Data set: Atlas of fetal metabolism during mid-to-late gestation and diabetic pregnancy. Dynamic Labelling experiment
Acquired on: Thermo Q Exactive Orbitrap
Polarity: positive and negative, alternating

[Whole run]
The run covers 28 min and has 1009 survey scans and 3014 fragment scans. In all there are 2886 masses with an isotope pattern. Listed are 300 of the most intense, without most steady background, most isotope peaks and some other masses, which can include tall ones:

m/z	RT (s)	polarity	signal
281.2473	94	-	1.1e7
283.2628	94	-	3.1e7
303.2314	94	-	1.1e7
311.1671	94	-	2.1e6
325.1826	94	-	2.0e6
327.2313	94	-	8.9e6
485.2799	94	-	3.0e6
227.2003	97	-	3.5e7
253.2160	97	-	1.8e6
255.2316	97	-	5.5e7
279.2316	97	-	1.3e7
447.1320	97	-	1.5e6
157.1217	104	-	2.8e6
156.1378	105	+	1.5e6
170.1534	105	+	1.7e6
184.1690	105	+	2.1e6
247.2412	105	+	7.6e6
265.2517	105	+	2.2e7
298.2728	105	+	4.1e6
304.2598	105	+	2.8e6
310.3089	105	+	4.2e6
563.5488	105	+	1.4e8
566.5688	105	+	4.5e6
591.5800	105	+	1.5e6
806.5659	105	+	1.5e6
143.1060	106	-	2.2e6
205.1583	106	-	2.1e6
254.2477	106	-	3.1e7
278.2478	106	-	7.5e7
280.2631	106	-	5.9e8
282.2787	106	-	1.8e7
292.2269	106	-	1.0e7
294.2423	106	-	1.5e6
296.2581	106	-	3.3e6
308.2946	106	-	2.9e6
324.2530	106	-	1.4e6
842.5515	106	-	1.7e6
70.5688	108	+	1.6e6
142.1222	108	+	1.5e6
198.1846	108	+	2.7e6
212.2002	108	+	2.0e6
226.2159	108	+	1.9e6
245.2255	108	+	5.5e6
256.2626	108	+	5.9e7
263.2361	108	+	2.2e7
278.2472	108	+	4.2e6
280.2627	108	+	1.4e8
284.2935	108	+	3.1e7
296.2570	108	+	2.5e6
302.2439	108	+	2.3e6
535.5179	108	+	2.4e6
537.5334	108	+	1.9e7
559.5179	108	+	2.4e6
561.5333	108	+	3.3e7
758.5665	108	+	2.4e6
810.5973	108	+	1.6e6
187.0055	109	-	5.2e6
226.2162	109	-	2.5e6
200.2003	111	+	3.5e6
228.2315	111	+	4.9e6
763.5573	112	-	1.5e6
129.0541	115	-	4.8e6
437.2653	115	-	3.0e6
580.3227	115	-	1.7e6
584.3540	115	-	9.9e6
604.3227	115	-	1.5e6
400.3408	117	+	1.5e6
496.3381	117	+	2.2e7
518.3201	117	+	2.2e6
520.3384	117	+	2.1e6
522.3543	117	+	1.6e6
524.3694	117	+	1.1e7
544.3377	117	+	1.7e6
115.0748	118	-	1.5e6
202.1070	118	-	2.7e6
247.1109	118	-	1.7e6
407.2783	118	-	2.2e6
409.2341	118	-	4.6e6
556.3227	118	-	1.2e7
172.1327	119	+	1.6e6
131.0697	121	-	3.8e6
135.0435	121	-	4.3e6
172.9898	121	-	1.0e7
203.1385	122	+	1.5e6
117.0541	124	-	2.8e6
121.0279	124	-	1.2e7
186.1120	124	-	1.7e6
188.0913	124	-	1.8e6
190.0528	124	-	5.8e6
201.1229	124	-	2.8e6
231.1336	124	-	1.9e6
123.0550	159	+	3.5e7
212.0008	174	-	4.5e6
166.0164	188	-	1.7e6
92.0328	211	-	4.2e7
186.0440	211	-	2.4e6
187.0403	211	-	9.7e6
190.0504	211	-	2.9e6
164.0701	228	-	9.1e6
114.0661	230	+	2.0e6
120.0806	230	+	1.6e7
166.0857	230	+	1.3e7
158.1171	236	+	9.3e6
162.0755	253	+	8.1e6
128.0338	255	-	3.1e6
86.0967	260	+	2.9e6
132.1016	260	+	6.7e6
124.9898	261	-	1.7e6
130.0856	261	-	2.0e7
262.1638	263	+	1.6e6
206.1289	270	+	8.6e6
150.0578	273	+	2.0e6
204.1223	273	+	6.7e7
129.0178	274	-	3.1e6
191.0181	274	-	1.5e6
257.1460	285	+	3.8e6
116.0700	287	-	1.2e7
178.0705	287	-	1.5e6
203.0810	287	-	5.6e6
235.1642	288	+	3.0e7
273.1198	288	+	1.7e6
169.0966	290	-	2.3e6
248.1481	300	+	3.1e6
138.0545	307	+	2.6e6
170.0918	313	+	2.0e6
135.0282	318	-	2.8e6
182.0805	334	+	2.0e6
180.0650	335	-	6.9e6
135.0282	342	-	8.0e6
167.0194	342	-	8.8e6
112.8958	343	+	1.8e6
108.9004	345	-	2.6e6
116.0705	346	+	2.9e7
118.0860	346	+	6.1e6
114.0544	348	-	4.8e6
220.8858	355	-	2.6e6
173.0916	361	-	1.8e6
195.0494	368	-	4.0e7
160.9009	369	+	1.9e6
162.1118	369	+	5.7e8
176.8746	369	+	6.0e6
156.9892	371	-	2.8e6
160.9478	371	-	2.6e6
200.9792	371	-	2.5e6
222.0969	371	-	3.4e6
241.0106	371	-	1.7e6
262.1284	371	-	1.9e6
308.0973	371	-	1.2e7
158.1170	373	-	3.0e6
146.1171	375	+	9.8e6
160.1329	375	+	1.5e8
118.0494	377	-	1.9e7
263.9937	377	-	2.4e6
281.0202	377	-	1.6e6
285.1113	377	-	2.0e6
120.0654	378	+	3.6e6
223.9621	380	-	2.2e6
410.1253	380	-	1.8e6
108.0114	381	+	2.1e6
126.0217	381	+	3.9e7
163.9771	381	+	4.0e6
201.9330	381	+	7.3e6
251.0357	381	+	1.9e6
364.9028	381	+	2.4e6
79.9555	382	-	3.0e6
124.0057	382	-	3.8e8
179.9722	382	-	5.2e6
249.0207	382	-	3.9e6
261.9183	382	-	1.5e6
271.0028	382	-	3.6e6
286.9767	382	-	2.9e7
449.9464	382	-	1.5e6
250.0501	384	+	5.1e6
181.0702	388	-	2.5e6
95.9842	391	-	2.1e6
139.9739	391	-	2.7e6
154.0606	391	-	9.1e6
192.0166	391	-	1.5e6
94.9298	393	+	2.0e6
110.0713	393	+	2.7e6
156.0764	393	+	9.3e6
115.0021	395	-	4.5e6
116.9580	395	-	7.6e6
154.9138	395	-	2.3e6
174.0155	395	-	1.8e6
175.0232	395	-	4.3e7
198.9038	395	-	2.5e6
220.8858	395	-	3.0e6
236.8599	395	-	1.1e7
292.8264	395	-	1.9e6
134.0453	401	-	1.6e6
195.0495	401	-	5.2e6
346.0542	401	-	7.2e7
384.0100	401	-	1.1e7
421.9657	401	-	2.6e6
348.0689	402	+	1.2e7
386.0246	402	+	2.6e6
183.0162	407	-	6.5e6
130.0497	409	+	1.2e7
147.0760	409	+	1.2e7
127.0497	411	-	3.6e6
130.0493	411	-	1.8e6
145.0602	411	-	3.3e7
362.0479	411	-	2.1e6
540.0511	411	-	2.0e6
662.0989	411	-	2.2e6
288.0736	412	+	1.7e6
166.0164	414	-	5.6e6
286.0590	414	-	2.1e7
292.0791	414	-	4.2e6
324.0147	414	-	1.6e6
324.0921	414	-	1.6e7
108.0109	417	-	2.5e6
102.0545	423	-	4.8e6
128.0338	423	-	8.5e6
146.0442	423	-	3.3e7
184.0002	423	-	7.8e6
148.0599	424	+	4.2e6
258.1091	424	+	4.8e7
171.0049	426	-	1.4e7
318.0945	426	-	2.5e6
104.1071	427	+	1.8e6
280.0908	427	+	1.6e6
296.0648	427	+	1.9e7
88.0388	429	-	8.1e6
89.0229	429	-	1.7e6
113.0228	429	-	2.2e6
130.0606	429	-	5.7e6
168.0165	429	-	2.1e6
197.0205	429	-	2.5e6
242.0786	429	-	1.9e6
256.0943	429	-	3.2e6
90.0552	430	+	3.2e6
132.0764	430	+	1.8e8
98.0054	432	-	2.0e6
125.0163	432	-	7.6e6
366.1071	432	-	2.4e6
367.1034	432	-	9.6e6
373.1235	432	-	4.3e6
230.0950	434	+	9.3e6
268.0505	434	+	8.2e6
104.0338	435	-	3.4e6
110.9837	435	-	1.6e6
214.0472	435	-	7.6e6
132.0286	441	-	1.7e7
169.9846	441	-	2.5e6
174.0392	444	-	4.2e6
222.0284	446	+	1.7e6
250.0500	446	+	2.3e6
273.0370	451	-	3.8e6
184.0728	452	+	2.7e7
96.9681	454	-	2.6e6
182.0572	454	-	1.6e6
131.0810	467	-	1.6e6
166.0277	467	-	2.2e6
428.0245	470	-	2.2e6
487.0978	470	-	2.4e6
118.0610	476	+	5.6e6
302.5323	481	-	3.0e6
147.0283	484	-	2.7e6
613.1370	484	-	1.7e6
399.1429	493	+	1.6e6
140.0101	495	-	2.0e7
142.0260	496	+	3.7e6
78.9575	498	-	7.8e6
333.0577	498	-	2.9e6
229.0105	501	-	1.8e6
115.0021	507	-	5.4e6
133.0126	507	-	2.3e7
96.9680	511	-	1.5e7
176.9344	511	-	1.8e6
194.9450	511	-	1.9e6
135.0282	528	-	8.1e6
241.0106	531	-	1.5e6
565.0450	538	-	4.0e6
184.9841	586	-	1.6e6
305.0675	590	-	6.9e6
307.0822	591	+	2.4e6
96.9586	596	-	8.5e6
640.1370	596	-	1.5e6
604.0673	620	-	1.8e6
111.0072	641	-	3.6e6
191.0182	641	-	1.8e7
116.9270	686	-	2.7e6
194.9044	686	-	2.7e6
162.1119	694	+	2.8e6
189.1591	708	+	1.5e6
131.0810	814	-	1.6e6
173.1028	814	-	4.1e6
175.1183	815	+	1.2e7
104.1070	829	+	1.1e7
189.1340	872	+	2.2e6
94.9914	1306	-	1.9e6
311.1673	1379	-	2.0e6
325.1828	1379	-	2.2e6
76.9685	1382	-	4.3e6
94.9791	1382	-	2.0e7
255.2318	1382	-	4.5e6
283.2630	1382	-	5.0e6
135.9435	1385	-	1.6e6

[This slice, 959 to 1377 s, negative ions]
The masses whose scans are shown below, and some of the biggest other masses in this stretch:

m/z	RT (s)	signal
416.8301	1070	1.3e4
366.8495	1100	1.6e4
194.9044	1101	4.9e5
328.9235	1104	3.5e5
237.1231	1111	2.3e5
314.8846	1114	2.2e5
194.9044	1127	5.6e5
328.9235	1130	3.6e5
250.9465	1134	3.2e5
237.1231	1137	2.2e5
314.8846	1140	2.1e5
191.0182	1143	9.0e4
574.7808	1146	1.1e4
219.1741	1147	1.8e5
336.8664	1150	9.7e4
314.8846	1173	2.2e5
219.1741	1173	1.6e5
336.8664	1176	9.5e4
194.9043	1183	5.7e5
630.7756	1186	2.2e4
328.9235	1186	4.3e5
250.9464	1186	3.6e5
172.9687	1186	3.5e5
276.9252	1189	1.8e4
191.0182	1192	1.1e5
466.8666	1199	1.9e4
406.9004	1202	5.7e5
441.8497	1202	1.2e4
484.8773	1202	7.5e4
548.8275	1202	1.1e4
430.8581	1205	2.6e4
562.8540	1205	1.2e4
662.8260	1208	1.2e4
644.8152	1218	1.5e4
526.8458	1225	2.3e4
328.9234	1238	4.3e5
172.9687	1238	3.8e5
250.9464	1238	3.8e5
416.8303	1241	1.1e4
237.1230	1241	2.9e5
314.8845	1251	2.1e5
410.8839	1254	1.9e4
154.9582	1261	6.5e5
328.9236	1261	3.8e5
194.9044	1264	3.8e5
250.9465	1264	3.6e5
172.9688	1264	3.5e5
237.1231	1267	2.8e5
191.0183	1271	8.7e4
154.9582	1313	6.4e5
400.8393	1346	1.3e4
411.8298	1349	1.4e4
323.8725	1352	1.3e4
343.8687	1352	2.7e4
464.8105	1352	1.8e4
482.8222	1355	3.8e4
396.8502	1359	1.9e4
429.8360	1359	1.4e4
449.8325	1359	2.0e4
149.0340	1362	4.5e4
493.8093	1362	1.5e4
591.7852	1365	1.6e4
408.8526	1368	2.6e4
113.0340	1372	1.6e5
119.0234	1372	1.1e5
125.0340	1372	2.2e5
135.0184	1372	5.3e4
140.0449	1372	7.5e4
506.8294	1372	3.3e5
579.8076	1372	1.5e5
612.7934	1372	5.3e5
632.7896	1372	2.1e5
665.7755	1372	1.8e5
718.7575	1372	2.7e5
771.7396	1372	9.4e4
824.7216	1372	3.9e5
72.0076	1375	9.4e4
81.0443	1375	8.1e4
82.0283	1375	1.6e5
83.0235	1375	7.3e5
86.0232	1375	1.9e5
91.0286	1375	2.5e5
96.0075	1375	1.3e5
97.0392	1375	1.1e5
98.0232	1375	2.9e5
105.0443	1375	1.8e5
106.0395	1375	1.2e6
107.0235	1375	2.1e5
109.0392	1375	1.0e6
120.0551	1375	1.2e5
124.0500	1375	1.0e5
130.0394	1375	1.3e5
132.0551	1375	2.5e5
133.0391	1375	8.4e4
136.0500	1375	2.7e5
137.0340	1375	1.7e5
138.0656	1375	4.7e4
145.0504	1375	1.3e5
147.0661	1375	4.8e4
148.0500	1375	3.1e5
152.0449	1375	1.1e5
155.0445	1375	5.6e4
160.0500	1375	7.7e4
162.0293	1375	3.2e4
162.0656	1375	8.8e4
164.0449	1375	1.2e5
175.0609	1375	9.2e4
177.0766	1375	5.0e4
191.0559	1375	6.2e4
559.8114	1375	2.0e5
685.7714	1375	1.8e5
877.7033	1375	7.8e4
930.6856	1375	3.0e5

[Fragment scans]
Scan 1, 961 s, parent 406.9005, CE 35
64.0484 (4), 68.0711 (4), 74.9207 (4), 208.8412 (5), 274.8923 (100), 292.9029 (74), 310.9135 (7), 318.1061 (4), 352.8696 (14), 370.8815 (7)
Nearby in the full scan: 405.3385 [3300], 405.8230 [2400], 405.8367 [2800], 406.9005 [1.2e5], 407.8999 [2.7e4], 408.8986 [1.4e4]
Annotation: Likely inorganic or metal-containing ion. Estimated probability 0.80.

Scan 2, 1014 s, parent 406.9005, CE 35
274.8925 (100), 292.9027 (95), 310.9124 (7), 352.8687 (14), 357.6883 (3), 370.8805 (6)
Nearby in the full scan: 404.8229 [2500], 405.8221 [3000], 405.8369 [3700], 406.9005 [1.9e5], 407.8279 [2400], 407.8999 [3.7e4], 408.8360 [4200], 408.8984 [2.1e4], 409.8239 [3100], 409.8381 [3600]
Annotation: Likely inorganic or metal-containing ion. Estimated probability 0.80.

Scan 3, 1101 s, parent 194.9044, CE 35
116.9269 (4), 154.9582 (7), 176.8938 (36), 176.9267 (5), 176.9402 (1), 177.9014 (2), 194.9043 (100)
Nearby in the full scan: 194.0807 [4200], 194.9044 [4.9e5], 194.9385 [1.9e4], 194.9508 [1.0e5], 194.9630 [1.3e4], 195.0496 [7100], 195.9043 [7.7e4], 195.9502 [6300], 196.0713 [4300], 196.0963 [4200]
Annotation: Likely inorganic or metal-containing ion. Estimated probability 0.80.

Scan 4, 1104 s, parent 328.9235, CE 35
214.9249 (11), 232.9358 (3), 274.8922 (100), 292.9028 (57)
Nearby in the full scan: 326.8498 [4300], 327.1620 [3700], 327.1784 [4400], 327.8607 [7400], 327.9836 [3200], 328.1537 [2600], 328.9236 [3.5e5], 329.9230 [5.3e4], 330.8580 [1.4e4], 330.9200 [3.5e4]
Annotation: Likely inorganic or metal-containing ion. Estimated probability 0.80.

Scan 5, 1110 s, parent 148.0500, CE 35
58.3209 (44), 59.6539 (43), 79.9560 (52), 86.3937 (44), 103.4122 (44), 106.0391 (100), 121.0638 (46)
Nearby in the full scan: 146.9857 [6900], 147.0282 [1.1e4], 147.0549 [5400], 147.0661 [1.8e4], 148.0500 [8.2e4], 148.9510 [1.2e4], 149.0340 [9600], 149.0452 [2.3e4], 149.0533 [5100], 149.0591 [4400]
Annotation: Ion formula C7H6N3O-; adduct and structure open. A better scan would help confirm this. Much of the strong signal is not assigned to this ion.

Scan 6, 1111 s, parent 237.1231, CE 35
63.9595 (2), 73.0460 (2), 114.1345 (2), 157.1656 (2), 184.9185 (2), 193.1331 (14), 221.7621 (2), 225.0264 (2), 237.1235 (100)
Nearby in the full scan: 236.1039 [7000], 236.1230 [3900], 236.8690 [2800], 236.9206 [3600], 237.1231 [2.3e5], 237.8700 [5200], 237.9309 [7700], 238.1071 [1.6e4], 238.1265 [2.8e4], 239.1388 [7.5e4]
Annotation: Ion formula C12H17N2O3-; adduct and structure open. A better scan would help confirm this.

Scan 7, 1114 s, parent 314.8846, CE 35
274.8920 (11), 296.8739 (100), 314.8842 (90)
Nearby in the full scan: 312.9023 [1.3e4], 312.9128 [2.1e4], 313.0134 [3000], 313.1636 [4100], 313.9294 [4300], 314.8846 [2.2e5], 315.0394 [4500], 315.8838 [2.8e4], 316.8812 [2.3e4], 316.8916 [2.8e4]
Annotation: Likely inorganic or metal-containing ion. Estimated probability 0.65.

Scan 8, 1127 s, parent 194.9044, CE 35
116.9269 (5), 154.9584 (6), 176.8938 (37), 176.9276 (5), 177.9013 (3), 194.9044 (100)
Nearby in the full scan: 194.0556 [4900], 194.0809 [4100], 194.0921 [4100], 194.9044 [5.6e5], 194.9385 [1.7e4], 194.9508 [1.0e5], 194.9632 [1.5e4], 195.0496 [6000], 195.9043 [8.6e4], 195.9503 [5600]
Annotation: Likely inorganic or metal-containing ion. Estimated probability 0.80.

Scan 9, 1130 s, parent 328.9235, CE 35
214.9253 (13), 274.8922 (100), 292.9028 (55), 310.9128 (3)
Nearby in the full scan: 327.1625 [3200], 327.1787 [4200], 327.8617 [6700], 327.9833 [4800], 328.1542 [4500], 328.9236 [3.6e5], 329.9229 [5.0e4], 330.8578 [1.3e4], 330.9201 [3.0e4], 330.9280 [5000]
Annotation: Likely inorganic or metal-containing ion. Estimated probability 0.80.

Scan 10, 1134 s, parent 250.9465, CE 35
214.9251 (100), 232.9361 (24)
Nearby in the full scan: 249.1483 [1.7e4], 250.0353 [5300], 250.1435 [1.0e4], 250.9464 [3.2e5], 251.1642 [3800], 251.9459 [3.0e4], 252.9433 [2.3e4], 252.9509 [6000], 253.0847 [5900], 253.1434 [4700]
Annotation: Likely inorganic or metal-containing ion. Estimated probability 0.80.

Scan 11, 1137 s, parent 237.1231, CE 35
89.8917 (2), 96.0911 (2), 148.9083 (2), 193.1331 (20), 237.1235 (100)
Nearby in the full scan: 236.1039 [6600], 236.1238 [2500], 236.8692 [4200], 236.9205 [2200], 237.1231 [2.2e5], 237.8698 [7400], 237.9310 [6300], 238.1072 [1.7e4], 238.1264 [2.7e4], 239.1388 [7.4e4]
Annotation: Tentative composition C12H17N2O3-. A better scan would help confirm this.

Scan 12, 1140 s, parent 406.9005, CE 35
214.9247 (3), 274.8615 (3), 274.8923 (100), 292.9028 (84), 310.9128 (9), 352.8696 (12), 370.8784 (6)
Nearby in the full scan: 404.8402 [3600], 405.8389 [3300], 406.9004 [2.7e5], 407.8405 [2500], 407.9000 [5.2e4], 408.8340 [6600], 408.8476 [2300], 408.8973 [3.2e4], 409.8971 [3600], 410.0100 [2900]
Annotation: Likely inorganic or metal-containing ion. Estimated probability 0.80.

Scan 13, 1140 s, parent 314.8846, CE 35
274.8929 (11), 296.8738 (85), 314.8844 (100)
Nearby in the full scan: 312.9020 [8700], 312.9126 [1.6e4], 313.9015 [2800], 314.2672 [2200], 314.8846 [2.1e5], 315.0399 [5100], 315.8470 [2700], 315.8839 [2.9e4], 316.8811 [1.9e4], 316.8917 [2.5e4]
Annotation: Likely inorganic or metal-containing ion. Estimated probability 0.65.

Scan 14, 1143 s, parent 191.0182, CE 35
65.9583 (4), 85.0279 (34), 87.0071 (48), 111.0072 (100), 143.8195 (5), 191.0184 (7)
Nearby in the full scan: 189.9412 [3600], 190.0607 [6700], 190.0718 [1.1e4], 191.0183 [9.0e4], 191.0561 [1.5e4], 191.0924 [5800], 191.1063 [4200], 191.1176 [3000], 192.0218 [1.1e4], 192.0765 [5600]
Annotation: Ion formula C6H7O7-; adduct and structure open. A better scan would help confirm this. Much of the strong signal is not assigned to this ion.

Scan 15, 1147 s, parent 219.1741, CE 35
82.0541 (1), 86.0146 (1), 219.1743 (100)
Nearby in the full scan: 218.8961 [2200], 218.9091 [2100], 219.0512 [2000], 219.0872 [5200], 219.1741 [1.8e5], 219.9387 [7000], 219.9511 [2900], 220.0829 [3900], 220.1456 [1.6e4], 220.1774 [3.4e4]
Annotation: Tentative composition C15H23O-. A better scan would help confirm this.

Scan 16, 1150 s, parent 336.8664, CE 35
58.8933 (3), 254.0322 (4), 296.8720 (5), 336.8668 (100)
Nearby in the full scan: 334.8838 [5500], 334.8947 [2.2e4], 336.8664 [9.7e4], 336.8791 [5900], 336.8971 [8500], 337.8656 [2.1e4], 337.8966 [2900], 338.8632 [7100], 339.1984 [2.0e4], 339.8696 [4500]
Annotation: Likely inorganic or metal-containing ion. A better scan would help confirm this. Estimated probability 0.78.

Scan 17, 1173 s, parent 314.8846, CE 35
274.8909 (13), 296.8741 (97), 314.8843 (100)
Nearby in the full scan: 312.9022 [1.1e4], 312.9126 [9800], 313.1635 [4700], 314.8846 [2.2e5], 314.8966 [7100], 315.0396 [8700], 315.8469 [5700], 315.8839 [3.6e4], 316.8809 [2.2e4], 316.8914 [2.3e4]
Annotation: Likely inorganic or metal-containing ion. Estimated probability 0.65.

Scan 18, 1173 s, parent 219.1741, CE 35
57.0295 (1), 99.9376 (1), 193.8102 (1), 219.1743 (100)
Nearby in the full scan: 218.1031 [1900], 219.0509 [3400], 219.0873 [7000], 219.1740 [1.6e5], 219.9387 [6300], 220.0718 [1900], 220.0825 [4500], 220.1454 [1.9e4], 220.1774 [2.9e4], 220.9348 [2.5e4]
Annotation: Tentative composition C15H23O-.

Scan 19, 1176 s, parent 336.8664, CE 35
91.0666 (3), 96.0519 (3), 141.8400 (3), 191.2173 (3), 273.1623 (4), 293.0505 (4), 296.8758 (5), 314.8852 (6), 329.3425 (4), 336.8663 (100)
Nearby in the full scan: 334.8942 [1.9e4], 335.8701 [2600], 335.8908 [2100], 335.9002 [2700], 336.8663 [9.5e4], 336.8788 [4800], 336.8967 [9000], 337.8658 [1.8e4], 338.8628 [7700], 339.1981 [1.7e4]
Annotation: Likely inorganic or metal-containing ion. A better scan would help confirm this. Estimated probability 0.78.

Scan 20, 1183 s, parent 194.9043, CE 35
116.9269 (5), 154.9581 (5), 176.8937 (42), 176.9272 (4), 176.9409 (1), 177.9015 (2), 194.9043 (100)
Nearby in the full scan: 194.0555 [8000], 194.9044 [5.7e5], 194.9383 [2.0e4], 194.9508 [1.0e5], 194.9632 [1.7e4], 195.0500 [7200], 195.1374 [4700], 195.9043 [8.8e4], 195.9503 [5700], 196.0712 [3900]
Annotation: Likely inorganic or metal-containing ion. Estimated probability 0.80.

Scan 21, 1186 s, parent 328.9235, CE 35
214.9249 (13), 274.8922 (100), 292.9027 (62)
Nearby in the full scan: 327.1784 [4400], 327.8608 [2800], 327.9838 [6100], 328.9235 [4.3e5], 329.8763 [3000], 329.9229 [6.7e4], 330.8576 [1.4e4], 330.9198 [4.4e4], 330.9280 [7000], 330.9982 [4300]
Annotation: Likely inorganic or metal-containing ion. Estimated probability 0.80.

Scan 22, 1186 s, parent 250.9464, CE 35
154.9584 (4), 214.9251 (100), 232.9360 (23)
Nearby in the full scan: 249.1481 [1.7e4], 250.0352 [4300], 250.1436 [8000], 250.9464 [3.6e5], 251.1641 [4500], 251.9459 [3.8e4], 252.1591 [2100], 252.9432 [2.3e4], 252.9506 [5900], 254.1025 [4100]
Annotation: Likely inorganic or metal-containing ion. Estimated probability 0.80.

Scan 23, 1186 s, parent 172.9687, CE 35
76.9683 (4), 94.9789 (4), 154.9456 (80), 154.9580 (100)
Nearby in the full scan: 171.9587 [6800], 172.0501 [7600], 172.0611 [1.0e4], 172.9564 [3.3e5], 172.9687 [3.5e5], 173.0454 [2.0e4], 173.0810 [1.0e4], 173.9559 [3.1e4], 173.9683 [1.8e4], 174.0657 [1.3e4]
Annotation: Likely inorganic or metal-containing ion. Estimated probability 0.80. The spectrum may be mixed.

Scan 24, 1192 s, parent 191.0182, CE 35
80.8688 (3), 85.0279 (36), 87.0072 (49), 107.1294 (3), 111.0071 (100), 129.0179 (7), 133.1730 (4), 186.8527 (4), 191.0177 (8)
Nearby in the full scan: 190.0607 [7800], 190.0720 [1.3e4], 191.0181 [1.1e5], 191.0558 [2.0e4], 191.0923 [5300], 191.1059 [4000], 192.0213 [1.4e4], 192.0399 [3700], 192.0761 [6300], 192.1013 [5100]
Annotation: Ion formula C6H7O7-; adduct and structure open. A better scan would help confirm this. Much of the strong signal is not assigned to this ion.

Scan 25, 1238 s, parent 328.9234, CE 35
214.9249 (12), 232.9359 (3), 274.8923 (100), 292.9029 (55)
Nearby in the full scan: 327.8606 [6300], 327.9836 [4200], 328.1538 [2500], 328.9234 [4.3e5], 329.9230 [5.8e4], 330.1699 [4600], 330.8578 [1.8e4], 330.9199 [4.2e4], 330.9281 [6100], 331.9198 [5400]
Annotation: Likely inorganic or metal-containing ion. Estimated probability 0.80.

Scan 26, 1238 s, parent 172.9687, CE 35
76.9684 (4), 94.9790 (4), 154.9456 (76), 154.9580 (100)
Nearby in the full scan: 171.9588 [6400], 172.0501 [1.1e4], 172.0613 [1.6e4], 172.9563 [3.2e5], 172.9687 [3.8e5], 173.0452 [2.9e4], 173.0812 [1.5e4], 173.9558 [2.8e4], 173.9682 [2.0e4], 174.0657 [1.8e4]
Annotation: Likely inorganic or metal-containing ion. Estimated probability 0.80. The spectrum may be mixed.

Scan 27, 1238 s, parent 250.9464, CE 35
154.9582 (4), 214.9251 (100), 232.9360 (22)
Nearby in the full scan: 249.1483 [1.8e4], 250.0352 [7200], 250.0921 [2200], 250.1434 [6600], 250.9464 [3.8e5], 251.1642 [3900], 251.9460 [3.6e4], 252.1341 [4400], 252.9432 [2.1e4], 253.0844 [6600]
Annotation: Likely inorganic or metal-containing ion. Estimated probability 0.80.

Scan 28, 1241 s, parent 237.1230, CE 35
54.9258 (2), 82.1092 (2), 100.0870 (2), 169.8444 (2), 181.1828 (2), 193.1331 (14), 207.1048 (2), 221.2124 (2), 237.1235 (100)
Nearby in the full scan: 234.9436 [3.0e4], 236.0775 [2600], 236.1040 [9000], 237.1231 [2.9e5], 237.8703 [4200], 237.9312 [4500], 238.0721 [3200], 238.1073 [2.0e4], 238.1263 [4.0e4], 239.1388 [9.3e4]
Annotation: Tentative composition C12H17N2O3-. A better scan would help confirm this.

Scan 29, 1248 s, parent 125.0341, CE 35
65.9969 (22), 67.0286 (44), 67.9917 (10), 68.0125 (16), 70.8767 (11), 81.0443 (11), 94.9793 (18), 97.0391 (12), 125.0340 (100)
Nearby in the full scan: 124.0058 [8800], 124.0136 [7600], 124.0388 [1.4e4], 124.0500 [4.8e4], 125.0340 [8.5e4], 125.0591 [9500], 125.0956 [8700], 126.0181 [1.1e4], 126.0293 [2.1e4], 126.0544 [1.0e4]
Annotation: Neutral losses: CO to 97.0391, CO2 to 81.0443.

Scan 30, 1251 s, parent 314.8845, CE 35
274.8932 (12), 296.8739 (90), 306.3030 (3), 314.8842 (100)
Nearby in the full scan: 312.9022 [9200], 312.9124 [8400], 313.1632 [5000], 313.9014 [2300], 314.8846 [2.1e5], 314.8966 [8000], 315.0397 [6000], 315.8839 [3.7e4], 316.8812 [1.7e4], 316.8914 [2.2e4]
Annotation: Likely inorganic or metal-containing ion. Estimated probability 0.65.

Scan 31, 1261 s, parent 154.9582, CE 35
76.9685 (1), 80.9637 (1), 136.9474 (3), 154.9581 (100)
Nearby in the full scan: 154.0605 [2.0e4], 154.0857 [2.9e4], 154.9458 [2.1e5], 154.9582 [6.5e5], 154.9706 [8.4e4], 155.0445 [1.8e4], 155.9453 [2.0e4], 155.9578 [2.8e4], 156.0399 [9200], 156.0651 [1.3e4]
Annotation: Likely inorganic or metal-containing ion. A better scan would help confirm this. Estimated probability 0.78.

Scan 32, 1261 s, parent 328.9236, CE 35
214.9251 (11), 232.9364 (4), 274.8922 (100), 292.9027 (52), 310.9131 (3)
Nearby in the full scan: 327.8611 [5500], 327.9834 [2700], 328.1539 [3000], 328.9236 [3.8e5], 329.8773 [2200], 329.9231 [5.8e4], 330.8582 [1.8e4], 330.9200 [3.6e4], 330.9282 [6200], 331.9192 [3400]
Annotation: Likely inorganic or metal-containing ion. Estimated probability 0.80.

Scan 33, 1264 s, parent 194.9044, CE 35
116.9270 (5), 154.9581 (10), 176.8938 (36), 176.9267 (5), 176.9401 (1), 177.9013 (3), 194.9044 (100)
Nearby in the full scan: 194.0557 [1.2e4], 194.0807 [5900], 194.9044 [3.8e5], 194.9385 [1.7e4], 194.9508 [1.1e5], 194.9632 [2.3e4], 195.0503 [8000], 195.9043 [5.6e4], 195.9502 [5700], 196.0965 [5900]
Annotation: Likely inorganic or metal-containing ion. Estimated probability 0.80.

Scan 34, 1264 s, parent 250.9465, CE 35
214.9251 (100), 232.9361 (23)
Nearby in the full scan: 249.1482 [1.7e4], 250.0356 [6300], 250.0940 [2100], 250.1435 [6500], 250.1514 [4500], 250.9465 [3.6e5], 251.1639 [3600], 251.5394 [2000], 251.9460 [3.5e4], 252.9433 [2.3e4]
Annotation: Likely inorganic or metal-containing ion. Estimated probability 0.80.

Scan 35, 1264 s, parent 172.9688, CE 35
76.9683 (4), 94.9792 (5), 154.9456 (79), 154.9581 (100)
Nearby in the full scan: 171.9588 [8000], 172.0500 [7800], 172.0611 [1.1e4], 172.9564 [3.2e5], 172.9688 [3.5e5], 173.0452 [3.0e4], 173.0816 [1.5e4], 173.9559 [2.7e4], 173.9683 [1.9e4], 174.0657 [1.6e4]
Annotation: Likely inorganic or metal-containing ion. Estimated probability 0.80. The spectrum may be mixed.

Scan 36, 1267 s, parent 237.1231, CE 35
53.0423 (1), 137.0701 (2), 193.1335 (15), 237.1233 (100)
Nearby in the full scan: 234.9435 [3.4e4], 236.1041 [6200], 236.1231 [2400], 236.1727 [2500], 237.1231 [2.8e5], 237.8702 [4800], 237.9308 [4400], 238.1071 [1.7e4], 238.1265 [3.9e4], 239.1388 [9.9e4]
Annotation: Tentative composition C12H17N2O3-. A better scan would help confirm this.

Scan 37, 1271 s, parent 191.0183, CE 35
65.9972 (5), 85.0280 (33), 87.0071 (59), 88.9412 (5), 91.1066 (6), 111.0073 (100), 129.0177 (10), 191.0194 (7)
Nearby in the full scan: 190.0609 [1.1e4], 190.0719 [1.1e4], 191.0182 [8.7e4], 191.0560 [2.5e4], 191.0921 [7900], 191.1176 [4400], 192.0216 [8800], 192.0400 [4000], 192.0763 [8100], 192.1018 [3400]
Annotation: Ion formula C6H7O7-; adduct and structure open. A better scan would help confirm this. Much of the strong signal is not assigned to this ion.

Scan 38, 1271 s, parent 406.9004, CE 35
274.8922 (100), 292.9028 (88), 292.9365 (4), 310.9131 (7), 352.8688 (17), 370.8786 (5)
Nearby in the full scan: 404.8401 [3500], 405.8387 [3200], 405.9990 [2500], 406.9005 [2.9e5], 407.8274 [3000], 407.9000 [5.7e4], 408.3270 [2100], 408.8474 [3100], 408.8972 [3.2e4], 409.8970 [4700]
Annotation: Likely inorganic or metal-containing ion. Estimated probability 0.80.

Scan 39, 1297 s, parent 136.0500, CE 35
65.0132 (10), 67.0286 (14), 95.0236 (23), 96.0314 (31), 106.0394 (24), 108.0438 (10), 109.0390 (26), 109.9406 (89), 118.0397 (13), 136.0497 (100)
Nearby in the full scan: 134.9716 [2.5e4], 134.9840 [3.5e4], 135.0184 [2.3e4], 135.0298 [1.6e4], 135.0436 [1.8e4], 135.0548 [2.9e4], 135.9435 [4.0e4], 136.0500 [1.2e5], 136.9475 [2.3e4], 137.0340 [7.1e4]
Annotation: Neutral losses: H2O to 118.0397, HCN to 109.0390, CH2O to 106.0394.

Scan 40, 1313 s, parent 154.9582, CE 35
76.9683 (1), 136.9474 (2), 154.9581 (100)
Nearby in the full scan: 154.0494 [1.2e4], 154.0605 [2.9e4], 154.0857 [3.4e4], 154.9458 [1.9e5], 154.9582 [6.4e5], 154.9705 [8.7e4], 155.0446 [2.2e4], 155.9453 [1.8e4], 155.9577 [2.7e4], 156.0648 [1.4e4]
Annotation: Likely inorganic or metal-containing ion. A better scan would help confirm this. Estimated probability 0.78.

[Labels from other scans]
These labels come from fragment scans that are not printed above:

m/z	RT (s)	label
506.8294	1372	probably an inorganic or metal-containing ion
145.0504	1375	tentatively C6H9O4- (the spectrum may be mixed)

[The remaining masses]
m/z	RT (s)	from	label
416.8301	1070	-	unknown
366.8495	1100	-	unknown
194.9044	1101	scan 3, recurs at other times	probably an inorganic or metal-containing ion (perhaps background, or a peak's tail)
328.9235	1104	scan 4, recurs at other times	probably an inorganic or metal-containing ion (perhaps background, or a peak's tail)
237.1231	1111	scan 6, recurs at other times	probably C12H17N2O3- (perhaps background, or a peak's tail)
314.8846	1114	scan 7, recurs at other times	probably an inorganic or metal-containing ion (perhaps background, or a peak's tail)
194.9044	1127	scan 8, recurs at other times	probably an inorganic or metal-containing ion (perhaps background, or a peak's tail)
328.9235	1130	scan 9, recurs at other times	probably an inorganic or metal-containing ion (perhaps background, or a peak's tail)
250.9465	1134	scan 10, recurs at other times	probably an inorganic or metal-containing ion (perhaps background, or a peak's tail)
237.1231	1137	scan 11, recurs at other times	tentatively C12H17N2O3- (perhaps background, or a peak's tail)
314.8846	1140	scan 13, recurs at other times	probably an inorganic or metal-containing ion (perhaps background, or a peak's tail)
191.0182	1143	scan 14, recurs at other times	probably C6H7O7- (the spectrum may be mixed) (perhaps background, or a peak's tail)
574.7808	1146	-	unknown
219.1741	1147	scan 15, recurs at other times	tentatively C15H23O- (perhaps background, or a peak's tail)
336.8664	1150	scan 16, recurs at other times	probably an inorganic or metal-containing ion (perhaps background, or a peak's tail)
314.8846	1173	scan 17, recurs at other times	probably an inorganic or metal-containing ion (perhaps background, or a peak's tail)
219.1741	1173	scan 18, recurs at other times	tentatively C15H23O- (perhaps background, or a peak's tail)
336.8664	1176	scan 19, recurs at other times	probably an inorganic or metal-containing ion (perhaps background, or a peak's tail)
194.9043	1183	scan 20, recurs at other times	probably an inorganic or metal-containing ion (perhaps background, or a peak's tail)
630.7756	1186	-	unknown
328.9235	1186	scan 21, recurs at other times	probably an inorganic or metal-containing ion (perhaps background, or a peak's tail)
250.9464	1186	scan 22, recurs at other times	probably an inorganic or metal-containing ion (perhaps background, or a peak's tail)
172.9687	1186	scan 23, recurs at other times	probably an inorganic or metal-containing ion (perhaps background, or a peak's tail)
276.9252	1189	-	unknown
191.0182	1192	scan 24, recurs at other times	probably C6H7O7- (the spectrum may be mixed) (perhaps background, or a peak's tail)
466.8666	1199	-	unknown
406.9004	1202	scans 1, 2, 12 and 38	probably an inorganic or metal-containing ion
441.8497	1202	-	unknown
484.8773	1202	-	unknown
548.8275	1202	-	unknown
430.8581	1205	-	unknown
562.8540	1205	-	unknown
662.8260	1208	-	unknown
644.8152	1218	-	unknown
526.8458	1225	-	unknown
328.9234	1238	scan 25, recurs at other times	probably an inorganic or metal-containing ion (perhaps background, or a peak's tail)
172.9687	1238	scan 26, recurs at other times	probably an inorganic or metal-containing ion (perhaps background, or a peak's tail)
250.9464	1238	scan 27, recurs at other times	probably an inorganic or metal-containing ion (perhaps background, or a peak's tail)
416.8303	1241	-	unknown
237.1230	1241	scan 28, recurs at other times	tentatively C12H17N2O3- (perhaps background, or a peak's tail)
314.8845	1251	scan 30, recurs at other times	probably an inorganic or metal-containing ion (perhaps background, or a peak's tail)
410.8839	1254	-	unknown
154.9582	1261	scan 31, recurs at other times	probably an inorganic or metal-containing ion (perhaps background, or a peak's tail)
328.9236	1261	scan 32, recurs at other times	probably an inorganic or metal-containing ion (perhaps background, or a peak's tail)
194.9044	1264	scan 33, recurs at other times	probably an inorganic or metal-containing ion (perhaps background, or a peak's tail)
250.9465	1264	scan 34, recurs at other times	probably an inorganic or metal-containing ion (perhaps background, or a peak's tail)
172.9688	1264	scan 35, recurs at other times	probably an inorganic or metal-containing ion (perhaps background, or a peak's tail)
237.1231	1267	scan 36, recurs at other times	tentatively C12H17N2O3- (perhaps background, or a peak's tail)
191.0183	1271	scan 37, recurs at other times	probably C6H7O7- (the spectrum may be mixed) (perhaps background, or a peak's tail)
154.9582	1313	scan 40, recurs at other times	probably an inorganic or metal-containing ion (perhaps background, or a peak's tail)
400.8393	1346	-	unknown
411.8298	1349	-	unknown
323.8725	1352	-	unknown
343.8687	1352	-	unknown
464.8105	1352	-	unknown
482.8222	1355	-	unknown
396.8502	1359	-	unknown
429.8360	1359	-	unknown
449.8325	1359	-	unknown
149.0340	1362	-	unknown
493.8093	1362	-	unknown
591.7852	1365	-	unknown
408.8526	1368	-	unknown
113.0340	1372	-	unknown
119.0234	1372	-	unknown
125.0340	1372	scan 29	unknown
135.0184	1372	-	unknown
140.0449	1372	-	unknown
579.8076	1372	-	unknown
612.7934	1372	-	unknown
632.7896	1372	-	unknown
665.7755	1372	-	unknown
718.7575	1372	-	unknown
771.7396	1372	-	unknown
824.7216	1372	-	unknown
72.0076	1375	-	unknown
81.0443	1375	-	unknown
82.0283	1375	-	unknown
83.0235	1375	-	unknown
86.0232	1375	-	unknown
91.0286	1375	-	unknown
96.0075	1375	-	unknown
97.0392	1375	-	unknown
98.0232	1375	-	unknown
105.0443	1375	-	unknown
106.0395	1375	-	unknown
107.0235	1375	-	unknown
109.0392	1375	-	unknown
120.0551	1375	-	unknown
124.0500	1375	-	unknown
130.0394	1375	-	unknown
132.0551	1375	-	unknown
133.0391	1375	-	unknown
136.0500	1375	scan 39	unknown
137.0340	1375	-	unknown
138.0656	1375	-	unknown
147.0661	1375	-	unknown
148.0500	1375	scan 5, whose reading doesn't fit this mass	unknown
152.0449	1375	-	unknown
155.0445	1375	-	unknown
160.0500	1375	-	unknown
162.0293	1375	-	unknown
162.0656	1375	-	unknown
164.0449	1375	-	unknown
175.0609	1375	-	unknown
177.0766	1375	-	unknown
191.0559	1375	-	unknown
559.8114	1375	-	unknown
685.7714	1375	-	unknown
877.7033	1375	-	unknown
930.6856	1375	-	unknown